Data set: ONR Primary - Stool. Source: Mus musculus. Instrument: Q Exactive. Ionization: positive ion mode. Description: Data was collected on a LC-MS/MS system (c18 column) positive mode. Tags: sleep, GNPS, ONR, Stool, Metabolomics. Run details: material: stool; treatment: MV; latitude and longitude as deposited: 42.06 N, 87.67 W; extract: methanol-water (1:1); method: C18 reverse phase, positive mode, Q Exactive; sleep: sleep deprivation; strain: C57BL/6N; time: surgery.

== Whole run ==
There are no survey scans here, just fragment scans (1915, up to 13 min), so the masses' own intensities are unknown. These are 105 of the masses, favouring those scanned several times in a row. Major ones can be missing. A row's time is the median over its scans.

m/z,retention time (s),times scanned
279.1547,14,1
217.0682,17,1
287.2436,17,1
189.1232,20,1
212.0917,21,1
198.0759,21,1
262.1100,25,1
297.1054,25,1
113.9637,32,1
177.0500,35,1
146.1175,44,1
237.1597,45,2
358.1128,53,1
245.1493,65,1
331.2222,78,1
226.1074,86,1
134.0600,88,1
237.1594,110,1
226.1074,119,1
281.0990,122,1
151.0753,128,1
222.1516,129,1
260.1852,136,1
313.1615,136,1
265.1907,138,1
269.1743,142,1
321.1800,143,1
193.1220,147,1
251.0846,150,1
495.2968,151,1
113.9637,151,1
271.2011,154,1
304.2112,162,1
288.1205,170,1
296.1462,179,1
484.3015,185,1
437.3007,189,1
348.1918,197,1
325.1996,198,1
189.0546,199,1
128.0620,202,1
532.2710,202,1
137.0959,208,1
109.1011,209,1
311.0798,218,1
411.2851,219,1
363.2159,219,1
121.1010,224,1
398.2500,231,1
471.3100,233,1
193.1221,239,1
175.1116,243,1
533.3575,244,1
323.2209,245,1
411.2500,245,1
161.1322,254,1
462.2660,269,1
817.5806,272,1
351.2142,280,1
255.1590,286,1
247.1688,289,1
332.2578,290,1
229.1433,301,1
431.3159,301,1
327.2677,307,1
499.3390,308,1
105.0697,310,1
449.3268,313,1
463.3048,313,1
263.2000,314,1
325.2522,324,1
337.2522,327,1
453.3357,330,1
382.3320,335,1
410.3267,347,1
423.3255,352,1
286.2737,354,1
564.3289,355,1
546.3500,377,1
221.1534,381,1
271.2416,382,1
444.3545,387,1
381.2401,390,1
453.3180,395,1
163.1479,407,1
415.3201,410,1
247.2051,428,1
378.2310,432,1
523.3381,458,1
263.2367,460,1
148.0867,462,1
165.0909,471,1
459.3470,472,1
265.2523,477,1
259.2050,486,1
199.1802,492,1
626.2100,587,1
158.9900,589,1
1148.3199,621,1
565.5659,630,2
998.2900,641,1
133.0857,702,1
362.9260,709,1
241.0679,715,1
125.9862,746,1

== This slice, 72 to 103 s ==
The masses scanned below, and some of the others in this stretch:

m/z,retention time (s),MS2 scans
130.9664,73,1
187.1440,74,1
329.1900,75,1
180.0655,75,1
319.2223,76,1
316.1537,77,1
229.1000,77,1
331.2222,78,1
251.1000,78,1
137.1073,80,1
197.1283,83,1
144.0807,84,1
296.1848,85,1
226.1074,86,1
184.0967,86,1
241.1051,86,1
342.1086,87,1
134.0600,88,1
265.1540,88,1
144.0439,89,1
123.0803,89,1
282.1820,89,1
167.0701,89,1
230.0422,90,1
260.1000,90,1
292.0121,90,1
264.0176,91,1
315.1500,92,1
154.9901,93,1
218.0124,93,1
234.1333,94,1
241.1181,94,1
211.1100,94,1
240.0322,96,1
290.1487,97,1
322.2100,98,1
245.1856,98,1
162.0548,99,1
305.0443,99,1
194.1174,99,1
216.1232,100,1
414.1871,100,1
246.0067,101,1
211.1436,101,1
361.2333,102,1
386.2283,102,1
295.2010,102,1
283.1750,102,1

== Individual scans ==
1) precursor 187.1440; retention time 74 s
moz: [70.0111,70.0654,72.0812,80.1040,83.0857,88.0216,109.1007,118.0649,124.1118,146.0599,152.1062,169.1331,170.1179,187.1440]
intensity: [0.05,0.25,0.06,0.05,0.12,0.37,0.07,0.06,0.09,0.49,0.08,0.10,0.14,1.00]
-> Ion formula probably C9H19N2O2+.

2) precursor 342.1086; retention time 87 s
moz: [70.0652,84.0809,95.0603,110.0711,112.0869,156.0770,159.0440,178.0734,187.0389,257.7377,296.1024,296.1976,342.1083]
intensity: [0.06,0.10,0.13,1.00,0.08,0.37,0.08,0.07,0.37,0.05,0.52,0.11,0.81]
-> Losses from the precursor: CH2O2 to 296.1024. Tentative formulas, best first: C17H16N3O5+, score 0.84. Top candidate: [M+H]+ of C17H15N3O5. Assuming C17H16N3O5+: assigned product ions: 296.1024 C16H14N3O3+, 187.0389 C11H7O3+, 159.0440 C10H7O2+, 156.0770 C6H10N3O2+, 112.0869 C5H10N3+, 110.0711 C5H8N3+, 95.0603 C5H7N2+, 84.0809 C5H10N+, 70.0652 C4H8N+. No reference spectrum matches.

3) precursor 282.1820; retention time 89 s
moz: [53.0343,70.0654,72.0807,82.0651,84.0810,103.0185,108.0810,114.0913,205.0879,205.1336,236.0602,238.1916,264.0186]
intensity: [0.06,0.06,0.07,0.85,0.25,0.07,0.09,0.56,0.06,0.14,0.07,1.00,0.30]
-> Losses from the precursor: CO2 to 238.1916. Fragments with one fitting formula: 114.0913 C6H12NO+, 108.0810 C7H10N+, 84.0810 C5H10N+, 82.0651 C5H8N+, 72.0807 C4H10N+, 70.0654 C4H8N+. Commonly read as 84.0810 (lysine or pipecolate immonium), though other structures fit. Tentative formulas, best first: C14H24N3O3+, score 0.18. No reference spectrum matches.

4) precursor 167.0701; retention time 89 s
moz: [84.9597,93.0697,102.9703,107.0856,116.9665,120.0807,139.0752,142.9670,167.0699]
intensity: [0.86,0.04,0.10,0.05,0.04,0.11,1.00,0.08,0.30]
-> Losses from the precursor: CO to 139.0752. Fragments with one fitting formula: 107.0856 C8H11+. Formula: undetermined. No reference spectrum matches.

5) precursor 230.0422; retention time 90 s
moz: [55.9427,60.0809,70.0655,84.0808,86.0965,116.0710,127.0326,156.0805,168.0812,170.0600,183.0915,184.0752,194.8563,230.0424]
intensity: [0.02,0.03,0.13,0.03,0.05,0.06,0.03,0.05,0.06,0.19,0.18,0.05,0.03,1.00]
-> Ion formula probably C10H9NNaO4+. Another ion of the same compound would help confirm this.

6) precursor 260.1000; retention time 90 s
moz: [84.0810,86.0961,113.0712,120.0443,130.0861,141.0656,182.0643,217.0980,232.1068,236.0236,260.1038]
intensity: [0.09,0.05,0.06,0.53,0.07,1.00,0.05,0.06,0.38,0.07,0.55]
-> Ion formula probably C13H14N3O3+. (p = 0.61).
Peaks:
- 84.0810 C5H10N+
- 113.0712 C5H9N2O+
- 120.0443 C7H6NO+
- 141.0656 C6H9N2O2+
- 217.0980 C12H13N2O2+ (loss of HNCO)
- 260.1038 C13H14N3O3+ (precursor)

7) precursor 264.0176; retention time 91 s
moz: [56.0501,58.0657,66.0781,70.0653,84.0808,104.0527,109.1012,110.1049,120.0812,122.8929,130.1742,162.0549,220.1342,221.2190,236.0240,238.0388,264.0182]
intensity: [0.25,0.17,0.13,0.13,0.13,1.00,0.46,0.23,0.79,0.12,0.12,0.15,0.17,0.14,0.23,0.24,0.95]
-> Losses from the precursor: CO to 236.0240. Fragments with one fitting formula: 70.0653 C4H8N+, 58.0657 C3H8N+, 56.0501 C3H6N+. Formula: undetermined. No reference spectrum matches.

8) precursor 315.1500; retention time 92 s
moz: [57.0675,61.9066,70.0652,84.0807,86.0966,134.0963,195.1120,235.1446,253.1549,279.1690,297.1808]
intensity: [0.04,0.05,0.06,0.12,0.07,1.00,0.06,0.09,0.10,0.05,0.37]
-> Fragments with one fitting formula: 134.0963 C9H12N+, 86.0966 C5H12N+, 84.0807 C5H10N+, 70.0652 C4H8N+. Formula: undetermined. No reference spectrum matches.

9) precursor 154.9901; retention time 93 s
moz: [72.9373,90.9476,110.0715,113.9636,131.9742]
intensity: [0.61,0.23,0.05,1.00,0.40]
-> Likely inorganic or metal-containing ion. (p = 0.80)

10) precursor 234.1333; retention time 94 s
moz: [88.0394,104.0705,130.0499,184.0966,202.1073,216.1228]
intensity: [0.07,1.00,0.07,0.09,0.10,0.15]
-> [M+H]+ of C10H19NO5; best candidate, uncertain: Methyl pantothenate, COC(=O)CCNC(=O)C(O)C(C)(C)CO. (p = 0.64).
Candidates for C10H19NO5 [M+H]+, with the chance of each:
- Methyl pantothenate, COC(=O)CCNC(=O)C(O)C(C)(C)CO (0.64)
- something else (0.36)
Peaks:
- 88.0394 C3H6NO2+
- 104.0705 C4H10NO2+
- 130.0499 C5H8NO3+
- 184.0966 C9H14NO3+
- 202.1073 C9H16NO4+ (loss of CH4O)
- 216.1228 C10H18NO4+ (loss of H2O)

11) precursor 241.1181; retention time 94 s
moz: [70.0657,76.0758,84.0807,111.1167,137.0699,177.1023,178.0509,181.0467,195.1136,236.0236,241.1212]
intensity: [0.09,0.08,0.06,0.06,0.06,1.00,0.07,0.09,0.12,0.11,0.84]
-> Losses from the precursor: CH2O2 to 195.1136, CH2O2 + H2O to 177.1023. Tentative formulas, best first: C11H17N2O4+, score 0.74. Top candidate: [M+H]+ of C11H16N2O4. Assuming C11H17N2O4+: fragments: 195.1136 C10H15N2O2+, 177.1023 C10H13N2O+, 137.0699 C7H9N2O+, 111.1167 C8H15+, 84.0807 C5H10N+, 76.0758 C3H10NO+, 70.0657 C4H8N+. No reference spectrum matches.

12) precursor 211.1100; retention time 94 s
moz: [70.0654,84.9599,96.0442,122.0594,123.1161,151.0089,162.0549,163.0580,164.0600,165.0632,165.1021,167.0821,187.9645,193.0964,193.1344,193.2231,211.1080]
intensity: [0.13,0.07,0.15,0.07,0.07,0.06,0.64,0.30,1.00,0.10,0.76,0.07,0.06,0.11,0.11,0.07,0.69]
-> Fragments with one fitting formula: 123.1161 C9H15+. Formula: undetermined. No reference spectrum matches.

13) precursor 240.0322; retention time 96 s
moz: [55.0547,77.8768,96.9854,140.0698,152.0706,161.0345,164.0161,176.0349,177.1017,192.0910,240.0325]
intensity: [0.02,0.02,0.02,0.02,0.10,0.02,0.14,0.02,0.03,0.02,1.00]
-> Ion C10H10NO4S+, likely [M+H]+ of C10H9NO4S; structure open. (p = 0.71).
Candidates for C10H9NO4S [M+H]+, with the chance of each:
- 7-Amino-4-hydroxynaphthalene-2-sulfonic acid, Nc1ccc2c(O)cc(S(=O)(=O)O)cc2c1 (0.13)
- something else (0.87)
Peaks:
- 55.0547 C4H7+
- 140.0698 C7H10NO2+ (loss of C3O2S)
- 152.0706 C8H10NO2+ (loss of C2O2S)
- 164.0161 C8H6NOS+ (loss of C2H4O3)
- 176.0349 C9H6NO3+ (loss of CH4OS)
- 240.0325 C10H10NO4S+ (precursor)

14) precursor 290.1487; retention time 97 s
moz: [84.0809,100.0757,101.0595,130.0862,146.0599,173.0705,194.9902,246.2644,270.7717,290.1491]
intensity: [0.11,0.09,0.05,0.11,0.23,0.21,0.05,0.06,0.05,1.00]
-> Fragments with one fitting formula: 130.0862 C6H12NO2+, 101.0595 C5H9O2+, 100.0757 C5H10NO+, 84.0809 C5H10N+. Commonly read as 84.0809 (lysine or pipecolate immonium), though other structures fit. Tentative formulas, best first: C15H20N3O3+, score 0.19. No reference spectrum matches.

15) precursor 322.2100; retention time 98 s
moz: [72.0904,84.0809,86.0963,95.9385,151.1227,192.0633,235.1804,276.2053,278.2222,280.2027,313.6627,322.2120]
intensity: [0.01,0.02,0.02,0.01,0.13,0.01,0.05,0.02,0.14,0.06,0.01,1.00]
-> Ion formula probably C17H28N3O3+. (p = 0.77).
Candidates for C17H27N3O3 [M+H]+, with the chance of each:
- CC(=O)NC(CCCCNCCCCc1cccnc1)C(=O)O (in silico) (0.16)
- something else (0.84)
Peaks:
- 84.0809 C5H10N+
- 86.0963 C5H12N+
- 151.1227 C9H15N2+
- 235.1804 C14H23N2O+ (loss of C3H5NO2)
- 278.2222 C16H28N3O+ (loss of CO2)
- 280.2027 C15H26N3O2+ (loss of C2H2O)
- 322.2120 C17H28N3O3+ (precursor)

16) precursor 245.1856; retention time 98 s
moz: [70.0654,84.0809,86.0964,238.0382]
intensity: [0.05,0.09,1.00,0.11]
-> [M+H]+ of C12H24N2O3; a weak lead is Leucylleucine, CC(C)CC(N)C(=O)NC(CC(C)C)C(=O)O or something close to it. (p = 0.53). Class: Carboxylic acids and derivatives.
Peaks:
- 70.0654 C4H8N+
- 84.0809 C5H10N+
- 86.0964 C5H12N+

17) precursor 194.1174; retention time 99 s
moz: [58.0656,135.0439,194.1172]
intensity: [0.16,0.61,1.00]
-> Ion C11H16NO2+, likely [M]+ of C11H16NO2; structure open. (p = 0.88).
Candidates for C11H16NO2 [M]+, with the chance of each:
- (4-carboxyphenyl)methyl-trimethylazanium, C[N+](C)(C)Cc1ccc(C(=O)O)cc1 (0.50)
- (3-carboxyphenyl)methyl-trimethylazanium, C[N+](C)(C)Cc1cccc(C(=O)O)c1 (0.06)
- something else (0.44)
Peaks:
- 58.0656 C3H8N+
- 135.0439 C8H7O2+ (loss of C3H9N)
- 194.1172 C11H16NO2+ (precursor)

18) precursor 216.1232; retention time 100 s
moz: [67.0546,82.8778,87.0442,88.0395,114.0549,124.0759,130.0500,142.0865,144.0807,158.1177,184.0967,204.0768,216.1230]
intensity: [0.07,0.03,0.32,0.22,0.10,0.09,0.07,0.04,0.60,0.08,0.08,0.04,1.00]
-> Ion formula C10H18NO4+; adduct and structure open. (p = 0.97). Class: Carboxylic acids and derivatives.
Peaks:
- 67.0546 C5H7+
- 87.0442 C4H7O2+
- 88.0395 C3H6NO2+
- 114.0549 C5H8NO2+
- 124.0759 C7H10NO+ (loss of C3H8O3)
- 130.0500 C5H8NO3+ (loss of C5H10O)
- 142.0865 C7H12NO2+ (loss of C3H6O2)
- 144.0807 C10H10N+
- 158.1177 C8H16NO2+ (loss of C2H2O2)
- 184.0967 C9H14NO3+ (loss of CH4O)
- 216.1230 C10H18NO4+ (precursor)

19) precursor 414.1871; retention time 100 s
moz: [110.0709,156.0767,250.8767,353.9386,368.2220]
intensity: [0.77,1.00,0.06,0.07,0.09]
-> Ion formula probably C18H28N3O8+. A better scan would help confirm this. (p = 0.79).
Candidates for C18H27N3O8 [M+H]+, with the chance of each:
- CC(C)OC(=O)CC(O)(CC(=O)NC(Cc1cnc[nH]1)C(=O)O)C(=O)OC(C)C (in silico) (0.09)
- CC(C)OC(=O)CC(O)(CC(=O)OC(C)C)C(=O)NC(Cc1cnc[nH]1)C(=O)O (in silico) (0.05)
- something else (0.86)
Peaks:
- 110.0709 C5H8N3+
- 156.0767 C6H10N3O2+

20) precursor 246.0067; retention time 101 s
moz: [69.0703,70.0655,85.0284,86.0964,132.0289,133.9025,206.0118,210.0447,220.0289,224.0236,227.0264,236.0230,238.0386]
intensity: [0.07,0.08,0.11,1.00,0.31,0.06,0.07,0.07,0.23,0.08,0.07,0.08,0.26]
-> Fragments with one fitting formula: 85.0284 C4H5O2+. Formula: undetermined. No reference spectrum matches.

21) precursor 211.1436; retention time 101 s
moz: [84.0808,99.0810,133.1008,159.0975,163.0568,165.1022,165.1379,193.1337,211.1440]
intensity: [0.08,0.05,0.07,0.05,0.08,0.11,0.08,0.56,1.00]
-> Ion C11H19N2O2+, likely [M+H]+ of C11H18N2O2; structure open. (p = 0.80).
Peaks:
- 84.0808 C5H10N+
- 99.0810 C6H11O+
- 133.1008 C10H13+ (loss of CH6N2O2)
- 165.1022 C9H13N2O+ (loss of C2H6O)
- 165.1379 C10H17N2+ (loss of CH2O2)
- 193.1337 C11H17N2O+ (loss of H2O)
- 211.1440 C11H19N2O2+ (precursor)

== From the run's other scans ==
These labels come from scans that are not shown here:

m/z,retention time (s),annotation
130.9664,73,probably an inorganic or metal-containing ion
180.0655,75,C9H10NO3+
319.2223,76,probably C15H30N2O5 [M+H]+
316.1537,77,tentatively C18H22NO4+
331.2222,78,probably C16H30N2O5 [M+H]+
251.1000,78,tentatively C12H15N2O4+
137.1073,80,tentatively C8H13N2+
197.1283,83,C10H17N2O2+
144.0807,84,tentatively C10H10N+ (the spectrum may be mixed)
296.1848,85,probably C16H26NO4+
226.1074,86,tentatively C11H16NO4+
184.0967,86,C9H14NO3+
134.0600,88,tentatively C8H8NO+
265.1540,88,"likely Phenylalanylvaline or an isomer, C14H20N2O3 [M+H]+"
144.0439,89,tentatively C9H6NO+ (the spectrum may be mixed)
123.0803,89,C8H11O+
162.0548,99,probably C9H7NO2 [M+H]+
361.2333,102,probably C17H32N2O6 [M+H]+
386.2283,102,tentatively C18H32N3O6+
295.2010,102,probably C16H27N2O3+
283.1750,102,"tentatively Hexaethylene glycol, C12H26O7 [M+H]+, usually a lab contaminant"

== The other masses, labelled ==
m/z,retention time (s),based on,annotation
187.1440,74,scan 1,tentatively C9H19N2O2+
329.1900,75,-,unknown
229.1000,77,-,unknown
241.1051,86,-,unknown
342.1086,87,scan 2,unknown
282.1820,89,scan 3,unknown
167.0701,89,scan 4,unknown
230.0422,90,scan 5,tentatively C10H9NNaO4+
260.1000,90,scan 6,tentatively C13H14N3O3+
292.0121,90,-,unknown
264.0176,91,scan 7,unknown
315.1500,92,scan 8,unknown
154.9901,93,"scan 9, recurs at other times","probably an inorganic or metal-containing ion (perhaps background, or a peak's tail)"
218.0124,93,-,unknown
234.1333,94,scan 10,"tentatively Methyl pantothenate, C10H19NO5 [M+H]+"
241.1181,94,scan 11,unknown
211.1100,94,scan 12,unknown
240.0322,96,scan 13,probably C10H9NO4S [M+H]+
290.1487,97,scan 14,unknown
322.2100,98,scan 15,tentatively C17H28N3O3+
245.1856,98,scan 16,"tentatively Leucylleucine or an isomer, C12H24N2O3 [M+H]+"
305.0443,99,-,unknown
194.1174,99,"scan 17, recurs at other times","probably C11H16NO2 [M]+ (perhaps background, or a peak's tail)"
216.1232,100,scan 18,C10H18NO4+
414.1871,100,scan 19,tentatively C18H28N3O8+
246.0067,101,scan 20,unknown
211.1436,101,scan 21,probably C11H18N2O2 [M+H]+